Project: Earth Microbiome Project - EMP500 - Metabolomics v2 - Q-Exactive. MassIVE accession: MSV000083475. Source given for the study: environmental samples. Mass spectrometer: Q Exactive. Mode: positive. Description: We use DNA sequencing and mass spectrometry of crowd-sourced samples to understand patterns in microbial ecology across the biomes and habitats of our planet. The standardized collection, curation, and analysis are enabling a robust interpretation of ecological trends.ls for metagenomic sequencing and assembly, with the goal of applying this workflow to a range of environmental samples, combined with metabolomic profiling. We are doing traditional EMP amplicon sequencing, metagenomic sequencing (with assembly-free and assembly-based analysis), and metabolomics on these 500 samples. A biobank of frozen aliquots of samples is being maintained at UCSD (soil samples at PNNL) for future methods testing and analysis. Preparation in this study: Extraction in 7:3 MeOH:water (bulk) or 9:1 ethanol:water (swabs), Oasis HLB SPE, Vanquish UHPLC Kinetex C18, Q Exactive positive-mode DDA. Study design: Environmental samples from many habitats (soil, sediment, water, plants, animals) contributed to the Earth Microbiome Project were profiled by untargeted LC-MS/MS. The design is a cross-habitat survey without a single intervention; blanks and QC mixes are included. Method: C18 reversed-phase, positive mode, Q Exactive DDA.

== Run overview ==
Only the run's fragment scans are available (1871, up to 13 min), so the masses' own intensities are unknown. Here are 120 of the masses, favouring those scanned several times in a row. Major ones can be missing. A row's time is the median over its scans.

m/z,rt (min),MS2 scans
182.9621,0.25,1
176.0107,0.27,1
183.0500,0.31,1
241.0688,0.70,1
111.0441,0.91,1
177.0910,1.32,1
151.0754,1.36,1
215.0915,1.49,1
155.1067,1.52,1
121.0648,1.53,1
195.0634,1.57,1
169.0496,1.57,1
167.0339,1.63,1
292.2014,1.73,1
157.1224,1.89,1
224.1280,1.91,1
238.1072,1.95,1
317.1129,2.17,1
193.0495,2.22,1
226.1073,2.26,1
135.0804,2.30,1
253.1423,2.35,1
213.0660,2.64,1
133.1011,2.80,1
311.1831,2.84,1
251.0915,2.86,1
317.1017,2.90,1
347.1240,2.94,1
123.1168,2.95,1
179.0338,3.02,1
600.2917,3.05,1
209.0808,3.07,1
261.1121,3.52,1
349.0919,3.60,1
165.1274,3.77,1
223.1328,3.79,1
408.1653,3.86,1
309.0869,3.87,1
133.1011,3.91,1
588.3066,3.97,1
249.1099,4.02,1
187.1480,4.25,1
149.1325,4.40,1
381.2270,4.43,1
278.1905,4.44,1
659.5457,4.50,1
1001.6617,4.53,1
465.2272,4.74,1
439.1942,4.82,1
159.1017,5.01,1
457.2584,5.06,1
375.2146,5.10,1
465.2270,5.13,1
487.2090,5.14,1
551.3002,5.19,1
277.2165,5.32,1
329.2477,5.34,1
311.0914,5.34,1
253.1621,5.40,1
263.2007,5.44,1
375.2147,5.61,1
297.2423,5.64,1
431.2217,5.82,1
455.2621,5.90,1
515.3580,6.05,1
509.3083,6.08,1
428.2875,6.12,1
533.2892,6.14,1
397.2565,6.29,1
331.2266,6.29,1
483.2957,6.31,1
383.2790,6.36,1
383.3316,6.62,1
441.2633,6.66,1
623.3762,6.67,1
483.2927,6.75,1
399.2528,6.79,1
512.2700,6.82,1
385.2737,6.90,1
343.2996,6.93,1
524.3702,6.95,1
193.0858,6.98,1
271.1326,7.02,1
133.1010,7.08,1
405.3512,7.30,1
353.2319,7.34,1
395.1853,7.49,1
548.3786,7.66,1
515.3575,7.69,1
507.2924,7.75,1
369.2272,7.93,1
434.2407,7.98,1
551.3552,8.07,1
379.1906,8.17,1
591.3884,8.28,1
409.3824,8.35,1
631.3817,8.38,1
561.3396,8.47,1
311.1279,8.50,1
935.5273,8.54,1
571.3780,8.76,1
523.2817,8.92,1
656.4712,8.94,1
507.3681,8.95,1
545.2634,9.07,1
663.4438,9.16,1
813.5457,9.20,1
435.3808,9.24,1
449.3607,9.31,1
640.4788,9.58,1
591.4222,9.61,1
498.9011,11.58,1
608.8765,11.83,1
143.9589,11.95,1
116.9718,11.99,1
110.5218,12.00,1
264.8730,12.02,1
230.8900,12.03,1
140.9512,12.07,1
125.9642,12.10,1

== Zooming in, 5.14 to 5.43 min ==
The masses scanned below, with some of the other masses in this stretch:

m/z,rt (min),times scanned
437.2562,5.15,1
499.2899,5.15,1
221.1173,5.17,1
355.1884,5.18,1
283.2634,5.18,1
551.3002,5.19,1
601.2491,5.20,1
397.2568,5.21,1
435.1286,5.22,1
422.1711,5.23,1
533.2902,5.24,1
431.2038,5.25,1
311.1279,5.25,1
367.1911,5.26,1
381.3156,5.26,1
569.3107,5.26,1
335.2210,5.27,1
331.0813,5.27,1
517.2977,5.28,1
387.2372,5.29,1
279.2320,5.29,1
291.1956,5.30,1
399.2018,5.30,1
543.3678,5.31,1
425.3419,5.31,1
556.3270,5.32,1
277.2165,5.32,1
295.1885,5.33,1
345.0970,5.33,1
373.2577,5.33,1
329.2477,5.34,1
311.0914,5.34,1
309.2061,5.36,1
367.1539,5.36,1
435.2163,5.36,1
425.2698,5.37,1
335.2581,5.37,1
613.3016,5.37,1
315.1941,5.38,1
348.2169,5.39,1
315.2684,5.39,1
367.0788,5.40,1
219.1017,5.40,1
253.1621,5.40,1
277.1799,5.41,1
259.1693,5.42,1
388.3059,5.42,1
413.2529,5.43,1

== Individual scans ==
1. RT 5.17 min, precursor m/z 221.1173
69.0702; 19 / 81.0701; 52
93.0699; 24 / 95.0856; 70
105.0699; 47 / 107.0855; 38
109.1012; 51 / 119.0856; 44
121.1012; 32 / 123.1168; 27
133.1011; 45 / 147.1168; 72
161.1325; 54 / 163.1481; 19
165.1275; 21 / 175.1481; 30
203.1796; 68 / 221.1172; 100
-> The ion is C13H17O3+.
Peak formulas, by exact mass:
- 69.0702: C5H9+
- 81.0701: C6H9+
- 93.0699: C7H9+
- 95.0856: C7H11+
- 105.0699: C8H9+
- 107.0855: C8H11+
- 109.1012: C8H13+
- 119.0856: C9H11+
- 123.1168: C9H15+ (loss of C4H2O3)
- 133.1011: C10H13+ (loss of C3H4O3)
- 147.1168: C11H15+ (loss of C2H2O3)
- 165.1275: C11H17O+ (loss of C2O2)
- 221.1172: C13H17O3+ precursor

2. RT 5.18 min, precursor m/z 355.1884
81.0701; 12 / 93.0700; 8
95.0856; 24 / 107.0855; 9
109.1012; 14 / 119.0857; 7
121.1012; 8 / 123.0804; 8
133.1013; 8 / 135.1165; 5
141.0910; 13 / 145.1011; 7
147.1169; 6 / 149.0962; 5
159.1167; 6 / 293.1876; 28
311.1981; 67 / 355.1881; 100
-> C20H28NaO4+; most likely C20H28O4 as [M+Na]+. No structure assigned.
Peak formulas, by exact mass:
- 81.0701: C6H9+
- 93.0700: C7H9+
- 95.0856: C7H11+
- 107.0855: C8H11+
- 109.1012: C8H13+
- 119.0857: C9H11+
- 123.0804: C8H11O+
- 133.1013: C10H13+
- 135.1165: C10H15+
- 141.0910: C8H13O2+
- 145.1011: C11H13+
- 147.1169: C11H15+
- 149.0962: C10H13O+
- 159.1167: C12H15+
- 293.1876: C19H26NaO+ (loss of CH2O3)
- 311.1981: C19H28NaO2+ (loss of CO2)
- 355.1881: C20H28NaO4+ precursor

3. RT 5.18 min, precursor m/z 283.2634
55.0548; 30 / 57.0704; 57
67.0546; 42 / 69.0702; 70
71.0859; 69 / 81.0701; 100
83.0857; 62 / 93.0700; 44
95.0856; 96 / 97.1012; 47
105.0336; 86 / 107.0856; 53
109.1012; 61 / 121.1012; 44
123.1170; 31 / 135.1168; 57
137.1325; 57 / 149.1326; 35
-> C18H35O2+; most likely C18H34O2 as [M+H]+. No structure assigned.
Peak formulas, by exact mass:
- 55.0548: C4H7+
- 57.0704: C4H9+
- 67.0546: C5H7+
- 69.0702: C5H9+
- 71.0859: C5H11+
- 81.0701: C6H9+
- 83.0857: C6H11+
- 93.0700: C7H9+
- 95.0856: C7H11+
- 97.1012: C7H13+
- 107.0856: C8H11+
- 109.1012: C8H13+
- 123.1170: C9H15+
- 135.1168: C10H15+
- 137.1325: C10H17+
- 149.1326: C11H17+

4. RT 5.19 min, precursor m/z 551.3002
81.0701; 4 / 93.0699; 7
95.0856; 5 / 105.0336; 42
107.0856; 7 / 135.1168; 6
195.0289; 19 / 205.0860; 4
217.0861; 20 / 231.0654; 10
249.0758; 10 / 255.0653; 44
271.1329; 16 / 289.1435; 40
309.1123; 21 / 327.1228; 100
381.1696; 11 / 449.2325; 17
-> The ion is C33H43O7+.
Peak formulas, by exact mass:
- 93.0699: C7H9+
- 95.0856: C7H11+
- 105.0336: C7H5O+
- 107.0856: C8H11+
- 135.1168: C10H15+
- 195.0289: C9H7O5+
- 217.0861: C13H13O3+
- 231.0654: C13H11O4+
- 249.0758: C13H13O5+
- 255.0653: C15H11O4+
- 271.1329: C17H19O3+
- 289.1435: C17H21O4+
- 309.1123: C19H17O4+
- 327.1228: C19H19O5+
- 381.1696: C23H25O5+
- 449.2325: C28H33O5+

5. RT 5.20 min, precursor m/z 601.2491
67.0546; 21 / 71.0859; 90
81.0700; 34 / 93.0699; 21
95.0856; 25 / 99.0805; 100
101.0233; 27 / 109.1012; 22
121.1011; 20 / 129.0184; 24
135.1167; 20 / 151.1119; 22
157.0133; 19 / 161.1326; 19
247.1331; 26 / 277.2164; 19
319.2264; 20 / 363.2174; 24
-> Best ion formula, uncertain: C28H41O14+.
Peak formulas, by exact mass:
- 67.0546: C5H7+
- 71.0859: C5H11+
- 81.0700: C6H9+
- 93.0699: C7H9+
- 95.0856: C7H11+
- 99.0805: C6H11O+
- 101.0233: C4H5O3+
- 109.1012: C8H13+
- 129.0184: C5H5O4+
- 135.1167: C10H15+
- 151.1119: C10H15O+
- 157.0133: C6H5O5+
- 161.1326: C12H17+
- 247.1331: C15H19O3+
- 277.2164: C18H29O2+
- 319.2264: C20H31O3+
- 363.2174: C21H31O5+

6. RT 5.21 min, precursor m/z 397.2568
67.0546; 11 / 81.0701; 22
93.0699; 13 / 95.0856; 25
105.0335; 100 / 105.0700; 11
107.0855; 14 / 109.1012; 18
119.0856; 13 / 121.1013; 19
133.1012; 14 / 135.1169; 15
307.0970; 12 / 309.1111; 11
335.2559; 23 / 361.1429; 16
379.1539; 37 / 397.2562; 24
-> Low-mass fragments fit 135.1169 C10H15+, 133.1012 C10H13+, 119.0856 C9H11+, 109.1012 C8H13+, 107.0855 C8H11+, 105.0700 C8H9+, 95.0856 C7H11+, 93.0699 C7H9+, 81.0701 C6H9+, 67.0546 C5H7+.

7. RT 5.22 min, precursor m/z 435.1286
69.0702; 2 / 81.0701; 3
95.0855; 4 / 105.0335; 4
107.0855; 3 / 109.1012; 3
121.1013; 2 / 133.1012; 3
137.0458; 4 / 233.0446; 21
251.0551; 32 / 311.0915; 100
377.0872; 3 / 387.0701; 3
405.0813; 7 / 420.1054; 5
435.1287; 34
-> Best ion formula, uncertain: C21H23O10+.
Peak formulas, by exact mass:
- 105.0335: C7H5O+
- 233.0446: C12H9O5+
- 251.0551: C12H11O6+
- 311.0915: C18H15O5+
- 405.0813: C19H17O10+ (loss of C2H6)
- 435.1287: C21H23O10+ precursor
Structure candidates for C21H22O10 [M+H]+, most likely first:
- COc1cc(-c2oc3c(OC)c(O)c(OC)c(O)c3c(=O)c2OC)cc(OC)c1OC, p=0.15
- something else, p=0.85

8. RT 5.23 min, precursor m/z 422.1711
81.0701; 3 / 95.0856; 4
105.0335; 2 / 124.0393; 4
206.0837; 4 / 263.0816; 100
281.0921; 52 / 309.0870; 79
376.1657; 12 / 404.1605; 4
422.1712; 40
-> C23H24N3O5+; most likely C23H23N3O5 as [M+H]+. No structure assigned.
Peak formulas, by exact mass:
- 263.0816: C16H11N2O2+
- 281.0921: C16H13N2O3+
- 309.0870: C17H13N2O4+
- 376.1657: C22H22N3O3+ (loss of CH2O2)
- 404.1605: C23H22N3O4+ (loss of H2O)
- 422.1712: C23H24N3O5+ precursor

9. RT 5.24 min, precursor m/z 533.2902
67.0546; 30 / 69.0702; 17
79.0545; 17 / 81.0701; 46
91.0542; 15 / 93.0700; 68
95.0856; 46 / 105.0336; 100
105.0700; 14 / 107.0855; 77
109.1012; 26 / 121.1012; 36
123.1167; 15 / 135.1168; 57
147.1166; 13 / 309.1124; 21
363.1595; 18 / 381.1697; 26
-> The ion is C33H41O6+.
Peak formulas, by exact mass:
- 67.0546: C5H7+
- 69.0702: C5H9+
- 79.0545: C6H7+
- 81.0701: C6H9+
- 91.0542: C7H7+
- 93.0700: C7H9+
- 95.0856: C7H11+
- 105.0336: C7H5O+
- 105.0700: C8H9+
- 107.0855: C8H11+
- 109.1012: C8H13+
- 123.1167: C9H15+
- 135.1168: C10H15+
- 147.1166: C11H15+
- 309.1124: C19H17O4+
- 363.1595: C23H23O4+
- 381.1697: C23H25O5+

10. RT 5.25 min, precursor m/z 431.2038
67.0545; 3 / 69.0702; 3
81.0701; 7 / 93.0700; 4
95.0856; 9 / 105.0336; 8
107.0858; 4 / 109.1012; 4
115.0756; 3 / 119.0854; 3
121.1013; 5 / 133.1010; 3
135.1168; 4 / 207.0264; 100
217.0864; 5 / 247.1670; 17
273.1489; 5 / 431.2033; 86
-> C22H32NaO7+; most likely C22H32O7 as [M+Na]+. No structure assigned.
Peak formulas, by exact mass:
- 81.0701: C6H9+
- 93.0700: C7H9+
- 95.0856: C7H11+
- 105.0336: C7H5O+
- 109.1012: C8H13+
- 135.1168: C10H15+
- 207.0264: C8H8NaO5+
- 217.0864: C13H13O3+
- 247.1670: C14H24NaO2+
- 273.1489: C17H21O3+
- 431.2033: C22H32NaO7+ precursor

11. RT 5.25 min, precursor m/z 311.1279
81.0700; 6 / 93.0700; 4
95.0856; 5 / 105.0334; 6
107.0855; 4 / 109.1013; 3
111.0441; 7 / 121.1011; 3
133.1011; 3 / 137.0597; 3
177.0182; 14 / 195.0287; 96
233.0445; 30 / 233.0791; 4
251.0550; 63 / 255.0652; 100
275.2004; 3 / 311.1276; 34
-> Precursor loses C4H8 to 255.0652. Low-mass fragments fit 111.0441 C6H7O2+, 95.0856 C7H11+, 81.0700 C6H9+.

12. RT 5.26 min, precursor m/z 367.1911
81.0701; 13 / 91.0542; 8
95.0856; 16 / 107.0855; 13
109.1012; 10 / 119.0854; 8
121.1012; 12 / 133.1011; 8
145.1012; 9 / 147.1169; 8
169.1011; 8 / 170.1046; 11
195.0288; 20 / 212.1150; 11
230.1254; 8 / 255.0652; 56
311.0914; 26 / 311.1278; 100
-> Ranked ion formulas (unconfirmed): C23H27O4+, score 0.11. Precursor loses C4H8 to 311.1278. Low-mass fragments fit 169.1011 C13H13+, 147.1169 C11H15+, 145.1012 C11H13+, 133.1011 C10H13+, 119.0854 C9H11+, 109.1012 C8H13+, 107.0855 C8H11+, 95.0856 C7H11+, 91.0542 C7H7+, 81.0701 C6H9+.

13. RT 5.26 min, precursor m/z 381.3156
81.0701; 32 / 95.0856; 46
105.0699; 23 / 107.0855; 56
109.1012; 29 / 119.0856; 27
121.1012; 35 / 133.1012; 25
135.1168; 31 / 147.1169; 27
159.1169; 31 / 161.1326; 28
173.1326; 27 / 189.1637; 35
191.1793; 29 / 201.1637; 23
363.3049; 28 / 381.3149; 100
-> Best ion formula, uncertain: C27H41O+.
Peak formulas, by exact mass:
- 81.0701: C6H9+
- 95.0856: C7H11+
- 105.0699: C8H9+
- 107.0855: C8H11+
- 109.1012: C8H13+
- 119.0856: C9H11+
- 133.1012: C10H13+
- 135.1168: C10H15+
- 147.1169: C11H15+
- 159.1169: C12H15+
- 161.1326: C12H17+
- 173.1326: C13H17+
- 189.1637: C14H21+
- 191.1793: C14H23+
- 201.1637: C15H21+
- 363.3049: C27H39+ (loss of H2O)
- 381.3149: C27H41O+ precursor

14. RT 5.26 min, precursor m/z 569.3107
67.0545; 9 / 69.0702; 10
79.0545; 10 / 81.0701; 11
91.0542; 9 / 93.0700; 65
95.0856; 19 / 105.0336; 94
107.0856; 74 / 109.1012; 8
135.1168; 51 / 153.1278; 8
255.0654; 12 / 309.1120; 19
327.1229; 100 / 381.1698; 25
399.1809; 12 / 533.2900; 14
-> The ion is C33H45O8+.
Peak formulas, by exact mass:
- 67.0545: C5H7+
- 69.0702: C5H9+
- 79.0545: C6H7+
- 81.0701: C6H9+
- 91.0542: C7H7+
- 93.0700: C7H9+
- 95.0856: C7H11+
- 105.0336: C7H5O+
- 107.0856: C8H11+
- 109.1012: C8H13+
- 135.1168: C10H15+
- 153.1278: C10H17O+
- 255.0654: C15H11O4+
- 309.1120: C19H17O4+
- 327.1229: C19H19O5+
- 381.1698: C23H25O5+
- 399.1809: C23H27O6+
- 533.2900: C33H41O6+ (loss of 2 H2O)

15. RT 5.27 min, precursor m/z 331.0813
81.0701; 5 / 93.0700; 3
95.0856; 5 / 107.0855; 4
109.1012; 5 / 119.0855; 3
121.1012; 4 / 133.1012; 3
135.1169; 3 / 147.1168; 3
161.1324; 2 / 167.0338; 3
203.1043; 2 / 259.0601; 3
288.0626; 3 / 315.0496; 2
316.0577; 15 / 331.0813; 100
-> The ion is C17H15O7+.
Peak formulas, by exact mass:
- 81.0701: C6H9+
- 93.0700: C7H9+
- 119.0855: C9H11+
- 167.0338: C8H7O4+
- 259.0601: C14H11O5+ (loss of C3H4O2)
- 288.0626: C15H12O6+•
- 315.0496: C16H11O7+ (loss of CH4)
- 316.0577: C16H12O7+•
- 331.0813: C17H15O7+ precursor

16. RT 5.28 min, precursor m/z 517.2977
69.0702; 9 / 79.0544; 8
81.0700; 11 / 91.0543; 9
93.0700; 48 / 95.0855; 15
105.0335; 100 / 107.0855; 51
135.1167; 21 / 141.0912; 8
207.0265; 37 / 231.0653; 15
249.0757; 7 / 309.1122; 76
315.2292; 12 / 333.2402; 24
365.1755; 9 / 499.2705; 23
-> Low-mass fragments fit 141.0912 C8H13O2+, 135.1167 C10H15+, 107.0855 C8H11+, 95.0855 C7H11+, 93.0700 C7H9+, 91.0543 C7H7+, 81.0700 C6H9+, 79.0544 C6H7+, 69.0702 C5H9+.

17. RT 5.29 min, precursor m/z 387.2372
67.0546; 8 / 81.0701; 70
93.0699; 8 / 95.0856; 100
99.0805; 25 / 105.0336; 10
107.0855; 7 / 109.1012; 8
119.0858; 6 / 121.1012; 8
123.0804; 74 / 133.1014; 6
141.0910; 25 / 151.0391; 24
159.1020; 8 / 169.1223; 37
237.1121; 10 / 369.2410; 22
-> Best ion formula, uncertain: C20H35O7+.
Peak formulas, by exact mass:
- 67.0546: C5H7+
- 81.0701: C6H9+
- 93.0699: C7H9+
- 95.0856: C7H11+
- 99.0805: C6H11O+
- 105.0336: C7H5O+
- 107.0855: C8H11+
- 109.1012: C8H13+
- 119.0858: C9H11+
- 123.0804: C8H11O+
- 133.1014: C10H13+
- 141.0910: C8H13O2+
- 151.0391: C8H7O3+
- 159.1020: C8H15O3+
- 169.1223: C10H17O2+

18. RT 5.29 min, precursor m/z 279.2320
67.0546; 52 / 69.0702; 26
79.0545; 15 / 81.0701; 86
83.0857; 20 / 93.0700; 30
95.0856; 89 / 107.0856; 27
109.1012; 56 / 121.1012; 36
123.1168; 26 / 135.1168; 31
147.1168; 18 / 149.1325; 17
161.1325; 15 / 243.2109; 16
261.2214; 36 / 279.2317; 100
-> The ion is C18H31O2+. Likely class: Fatty Acyls.
Peak formulas, by exact mass:
- 67.0546: C5H7+
- 69.0702: C5H9+
- 79.0545: C6H7+
- 81.0701: C6H9+
- 83.0857: C6H11+
- 93.0700: C7H9+
- 95.0856: C7H11+
- 107.0856: C8H11+
- 109.1012: C8H13+
- 123.1168: C9H15+
- 135.1168: C10H15+
- 147.1168: C11H15+
- 149.1325: C11H17+
- 161.1325: C12H17+
- 243.2109: C18H27+ (loss of 2 H2O)
- 261.2214: C18H29O+ (loss of H2O)
- 279.2317: C18H31O2+ precursor

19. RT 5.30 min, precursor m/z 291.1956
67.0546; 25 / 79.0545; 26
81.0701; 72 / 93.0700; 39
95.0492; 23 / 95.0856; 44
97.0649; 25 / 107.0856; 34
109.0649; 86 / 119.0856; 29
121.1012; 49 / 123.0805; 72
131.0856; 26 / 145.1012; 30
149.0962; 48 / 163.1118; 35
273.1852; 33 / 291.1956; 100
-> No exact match. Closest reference: FA 18:3;O2 ([M+H-H2O]+ 293.2111), shifted by -2.0157 (-H2). Ion formula C18H27O3+. The scaffold is a hypothesis.
Peak formulas, by exact mass:
- 67.0546: C5H7+
- 79.0545: C6H7+
- 81.0701: C6H9+
- 93.0700: C7H9+
- 95.0492: C6H7O+
- 95.0856: C7H11+
- 97.0649: C6H9O+
- 107.0856: C8H11+
- 109.0649: C7H9O+
- 119.0856: C9H11+
- 123.0805: C8H11O+
- 131.0856: C10H11+
- 145.1012: C11H13+
- 149.0962: C10H13O+
- 163.1118: C11H15O+
- 273.1852: C18H25O2+ (loss of H2O)
- 291.1956: C18H27O3+ precursor

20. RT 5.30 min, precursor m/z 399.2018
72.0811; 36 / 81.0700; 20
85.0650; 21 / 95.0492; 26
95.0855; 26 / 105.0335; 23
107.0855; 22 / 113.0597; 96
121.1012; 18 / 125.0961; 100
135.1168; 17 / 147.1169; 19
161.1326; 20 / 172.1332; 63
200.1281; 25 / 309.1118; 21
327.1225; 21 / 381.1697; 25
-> Low-mass fragments fit 172.1332 C9H18NO2+, 161.1326 C12H17+, 147.1169 C11H15+, 135.1168 C10H15+, 125.0961 C8H13O+, 113.0597 C6H9O2+, 107.0855 C8H11+, 95.0855 C7H11+, 95.0492 C6H7O+, 85.0650 C5H9O+, 81.0700 C6H9+, 72.0811 C4H10N+.

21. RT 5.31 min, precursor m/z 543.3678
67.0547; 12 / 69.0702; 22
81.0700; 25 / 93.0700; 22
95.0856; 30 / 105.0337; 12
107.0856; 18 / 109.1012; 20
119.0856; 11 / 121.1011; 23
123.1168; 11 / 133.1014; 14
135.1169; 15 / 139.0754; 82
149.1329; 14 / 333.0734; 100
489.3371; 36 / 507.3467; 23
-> Best ion formula, uncertain: C33H51O6+.
Peak formulas, by exact mass:
- 67.0547: C5H7+
- 69.0702: C5H9+
- 81.0700: C6H9+
- 93.0700: C7H9+
- 95.0856: C7H11+
- 105.0337: C7H5O+
- 107.0856: C8H11+
- 109.1012: C8H13+
- 119.0856: C9H11+
- 123.1168: C9H15+
- 133.1014: C10H13+
- 135.1169: C10H15+
- 139.0754: C8H11O2+
- 149.1329: C11H17+
- 489.3371: C33H45O3+ (loss of 3 H2O)
- 507.3467: C33H47O4+ (loss of 2 H2O)

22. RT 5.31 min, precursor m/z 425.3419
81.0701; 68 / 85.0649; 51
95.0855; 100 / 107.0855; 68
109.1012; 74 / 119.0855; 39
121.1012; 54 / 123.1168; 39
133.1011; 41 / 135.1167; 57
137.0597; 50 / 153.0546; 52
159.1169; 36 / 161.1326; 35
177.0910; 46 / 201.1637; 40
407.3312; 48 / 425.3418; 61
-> The ion is C29H45O2+. Likely class: Prenol lipids.
Peak formulas, by exact mass:
- 81.0701: C6H9+
- 85.0649: C5H9O+
- 95.0855: C7H11+
- 107.0855: C8H11+
- 109.1012: C8H13+
- 119.0855: C9H11+
- 123.1168: C9H15+
- 133.1011: C10H13+
- 135.1167: C10H15+
- 137.0597: C8H9O2+
- 159.1169: C12H15+
- 161.1326: C12H17+
- 177.0910: C11H13O2+
- 201.1637: C15H21+
- 407.3312: C29H43O+ (loss of H2O)
- 425.3418: C29H45O2+ precursor

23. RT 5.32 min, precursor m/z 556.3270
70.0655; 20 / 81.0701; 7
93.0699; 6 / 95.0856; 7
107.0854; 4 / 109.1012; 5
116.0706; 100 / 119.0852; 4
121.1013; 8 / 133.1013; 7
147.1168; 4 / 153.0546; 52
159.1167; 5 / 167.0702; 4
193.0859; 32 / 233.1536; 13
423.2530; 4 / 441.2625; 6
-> Best ion formula, uncertain: C32H46NO7+.
Peak formulas, by exact mass:
- 70.0655: C4H8N+
- 81.0701: C6H9+
- 93.0699: C7H9+
- 95.0856: C7H11+
- 107.0854: C8H11+
- 109.1012: C8H13+
- 116.0706: C5H10NO2+
- 119.0852: C9H11+
- 133.1013: C10H13+
- 147.1168: C11H15+
- 153.0546: C8H9O3+
- 159.1167: C12H15+
- 167.0702: C9H11O3+
- 193.0859: C11H13O3+
- 233.1536: C15H21O2+
- 423.2530: C27H35O4+
- 441.2625: C27H37O5+

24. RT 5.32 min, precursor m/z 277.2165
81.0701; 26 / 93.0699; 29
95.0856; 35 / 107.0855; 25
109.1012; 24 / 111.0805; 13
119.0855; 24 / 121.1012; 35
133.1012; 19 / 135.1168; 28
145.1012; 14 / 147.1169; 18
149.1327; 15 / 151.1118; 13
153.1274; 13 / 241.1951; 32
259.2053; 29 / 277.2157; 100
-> The ion is C18H29O2+.
Peak formulas, by exact mass:
- 81.0701: C6H9+
- 93.0699: C7H9+
- 95.0856: C7H11+
- 107.0855: C8H11+
- 109.1012: C8H13+
- 111.0805: C7H11O+
- 119.0855: C9H11+
- 133.1012: C10H13+
- 135.1168: C10H15+
- 145.1012: C11H13+
- 147.1169: C11H15+
- 149.1327: C11H17+
- 151.1118: C10H15O+
- 153.1274: C10H17O+
- 241.1951: C18H25+ (loss of 2 H2O)
- 259.2053: C18H27O+ (loss of H2O)
- 277.2157: C18H29O2+ precursor

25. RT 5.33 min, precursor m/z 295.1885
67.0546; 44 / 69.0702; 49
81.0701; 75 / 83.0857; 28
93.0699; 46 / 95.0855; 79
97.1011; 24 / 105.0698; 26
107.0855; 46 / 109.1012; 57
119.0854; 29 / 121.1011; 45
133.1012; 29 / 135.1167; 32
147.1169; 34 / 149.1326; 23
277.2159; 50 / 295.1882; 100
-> Best ion formula, uncertain: C15H28NaO4+. This ion alone may not settle the call.
Peak formulas, by exact mass:
- 67.0546: C5H7+
- 69.0702: C5H9+
- 81.0701: C6H9+
- 83.0857: C6H11+
- 93.0699: C7H9+
- 95.0855: C7H11+
- 97.1011: C7H13+
- 105.0698: C8H9+
- 107.0855: C8H11+
- 109.1012: C8H13+
- 119.0854: C9H11+
- 133.1012: C10H13+
- 135.1167: C10H15+
- 147.1169: C11H15+
- 149.1326: C11H17+
- 295.1882: C15H28NaO4+ precursor

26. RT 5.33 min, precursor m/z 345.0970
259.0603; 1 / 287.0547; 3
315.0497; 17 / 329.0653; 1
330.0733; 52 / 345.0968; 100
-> Tentatively Pachypodol, COc1cc(O)c2c(=O)c(OC)c(-c3ccc(O)c(OC)c3)oc2c1 (C18H16O7, [M+H]+). Likely class: Flavonoids.
Peak formulas, by exact mass:
- 287.0547: C15H11O6+ (loss of C3H6O)
- 315.0497: C16H11O7+ (loss of C2H6)
- 330.0733: C17H14O7+•
- 345.0968: C18H17O7+ precursor
Structure candidates for C18H16O7 [M+H]+, most likely first:
- Pachypodol, COc1cc(O)c2c(=O)c(OC)c(-c3ccc(O)c(OC)c3)oc2c1, p=0.51
- Ayanin, COc1cc(O)c2c(=O)c(OC)c(-c3ccc(OC)c(O)c3)oc2c1, p=0.11
- something else, p=0.38

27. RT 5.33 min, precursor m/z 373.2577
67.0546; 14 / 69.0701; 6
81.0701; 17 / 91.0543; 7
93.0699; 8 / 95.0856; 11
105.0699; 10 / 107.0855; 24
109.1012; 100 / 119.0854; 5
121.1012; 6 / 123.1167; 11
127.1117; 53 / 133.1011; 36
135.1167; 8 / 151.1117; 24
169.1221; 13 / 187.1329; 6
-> The ion is C20H37O6+.
Peak formulas, by exact mass:
- 67.0546: C5H7+
- 69.0701: C5H9+
- 81.0701: C6H9+
- 91.0543: C7H7+
- 93.0699: C7H9+
- 95.0856: C7H11+
- 105.0699: C8H9+
- 107.0855: C8H11+
- 109.1012: C8H13+
- 119.0854: C9H11+
- 123.1167: C9H15+
- 127.1117: C8H15O+
- 133.1011: C10H13+
- 135.1167: C10H15+
- 151.1117: C10H15O+
- 169.1221: C10H17O2+
- 187.1329: C10H19O3+
Structure candidates, most likely first:
- verbalactone, CCCCCC1CC(O)CC(=O)OC(CCCCC)CC(O)CC(=O)O1 as [M+H]+, p=0.09
- 4-Hydroxy-10-methyl-2-oxecanone, CC1CCCCCC(O)CC(=O)O1 as [2M+H]+, p=0.04
- 4-hydroxy-6-(3-methylbutyl)oxan-2-one, CC(C)CCC1CC(O)CC(=O)O1 as [2M+H]+, p=0.04
- 4-hydroxy-6-pentyloxan-2-one, CCCCCC1CC(O)CC(=O)O1 as [2M+H]+, p=0.03
- something else, p=0.80

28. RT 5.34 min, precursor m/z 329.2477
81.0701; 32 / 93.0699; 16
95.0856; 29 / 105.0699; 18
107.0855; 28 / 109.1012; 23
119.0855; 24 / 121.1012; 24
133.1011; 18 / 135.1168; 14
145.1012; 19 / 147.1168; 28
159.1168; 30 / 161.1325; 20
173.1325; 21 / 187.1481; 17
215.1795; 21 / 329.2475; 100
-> The ion is C22H33O2+.
Peak formulas, by exact mass:
- 81.0701: C6H9+
- 93.0699: C7H9+
- 95.0856: C7H11+
- 105.0699: C8H9+
- 107.0855: C8H11+
- 109.1012: C8H13+
- 119.0855: C9H11+
- 133.1011: C10H13+
- 135.1168: C10H15+
- 145.1012: C11H13+
- 147.1168: C11H15+
- 159.1168: C12H15+
- 161.1325: C12H17+
- 173.1325: C13H17+
- 187.1481: C14H19+
- 215.1795: C16H23+
- 329.2475: C22H33O2+ precursor

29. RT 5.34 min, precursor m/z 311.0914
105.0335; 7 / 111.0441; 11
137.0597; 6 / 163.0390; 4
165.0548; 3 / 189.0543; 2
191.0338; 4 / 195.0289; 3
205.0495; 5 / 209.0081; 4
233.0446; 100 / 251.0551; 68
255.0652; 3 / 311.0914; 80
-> C18H15O5+; most likely C18H14O5 as [M+H]+. No structure assigned.
Peak formulas, by exact mass:
- 105.0335: C7H5O+
- 111.0441: C6H7O2+
- 137.0597: C8H9O2+
- 163.0390: C9H7O3+
- 191.0338: C10H7O4+
- 205.0495: C11H9O4+
- 233.0446: C12H9O5+ (loss of C6H6)
- 311.0914: C18H15O5+ precursor

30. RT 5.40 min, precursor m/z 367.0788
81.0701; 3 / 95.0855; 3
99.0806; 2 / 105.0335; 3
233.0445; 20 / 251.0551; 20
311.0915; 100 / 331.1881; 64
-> Comes out with scan 26, and together they fit one molecule, C18H16O7, as [M+H]+ there and [M+Na]+ here. Likely Pachypodol, COc1cc(O)c2c(=O)c(OC)c(-c3ccc(O)c(OC)c3)oc2c1 or a close isomer (C18H16O7, [M+Na]+). Likely class: Flavonoids. This ion alone may not settle the call.
Peak formulas, by exact mass:
- 233.0445: C12H9O5+
- 251.0551: C12H11O6+

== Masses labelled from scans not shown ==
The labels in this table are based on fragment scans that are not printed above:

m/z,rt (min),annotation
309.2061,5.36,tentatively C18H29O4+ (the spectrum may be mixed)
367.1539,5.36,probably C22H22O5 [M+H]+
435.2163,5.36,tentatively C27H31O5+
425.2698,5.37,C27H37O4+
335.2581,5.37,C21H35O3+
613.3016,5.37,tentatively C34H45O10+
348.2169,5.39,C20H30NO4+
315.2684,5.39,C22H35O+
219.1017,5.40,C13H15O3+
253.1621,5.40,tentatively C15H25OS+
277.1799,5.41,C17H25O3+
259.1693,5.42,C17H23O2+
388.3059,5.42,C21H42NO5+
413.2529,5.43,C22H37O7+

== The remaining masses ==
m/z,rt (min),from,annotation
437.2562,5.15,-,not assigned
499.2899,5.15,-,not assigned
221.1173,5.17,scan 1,C13H17O3+
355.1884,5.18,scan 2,probably C20H28O4 [M+Na]+
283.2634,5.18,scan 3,probably C18H34O2 [M+H]+
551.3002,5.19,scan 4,C33H43O7+
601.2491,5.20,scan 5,tentatively C28H41O14+
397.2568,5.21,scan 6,not assigned
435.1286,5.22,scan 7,tentatively C21H23O10+
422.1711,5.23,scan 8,probably C23H23N3O5 [M+H]+
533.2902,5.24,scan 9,C33H41O6+
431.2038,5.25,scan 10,probably C22H32O7 [M+Na]+
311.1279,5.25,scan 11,not assigned
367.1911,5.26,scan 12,not assigned
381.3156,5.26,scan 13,tentatively C27H41O+
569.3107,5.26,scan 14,C33H45O8+
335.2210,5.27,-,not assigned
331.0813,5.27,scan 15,C17H15O7+
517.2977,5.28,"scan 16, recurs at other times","not assigned (perhaps background, or a peak's tail)"
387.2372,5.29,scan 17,tentatively C20H35O7+
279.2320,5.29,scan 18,C18H31O2+
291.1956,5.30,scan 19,C18H27O3+
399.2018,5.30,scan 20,not assigned
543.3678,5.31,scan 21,tentatively C33H51O6+
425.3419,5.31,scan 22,C29H45O2+
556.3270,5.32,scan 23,tentatively C32H46NO7+
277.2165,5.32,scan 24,C18H29O2+
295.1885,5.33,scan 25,tentatively C15H28NaO4+
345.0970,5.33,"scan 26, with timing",probably [M+H]+ of the molecule that gives 367.0788 (likely Pachypodol or an isomer)
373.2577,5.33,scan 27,C20H37O6+
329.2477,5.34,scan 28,C22H33O2+
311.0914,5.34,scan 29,probably C18H14O5 [M+H]+
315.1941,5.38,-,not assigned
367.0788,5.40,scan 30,"likely Pachypodol or an isomer, C18H16O7 [M+Na]+"

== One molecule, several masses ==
- At 5.40 min, 2 masses probably come from one molecule, likely Pachypodol or an isomer (C18H16O7): 367.0788 [M+Na]+ and 345.0970 [M+H]+.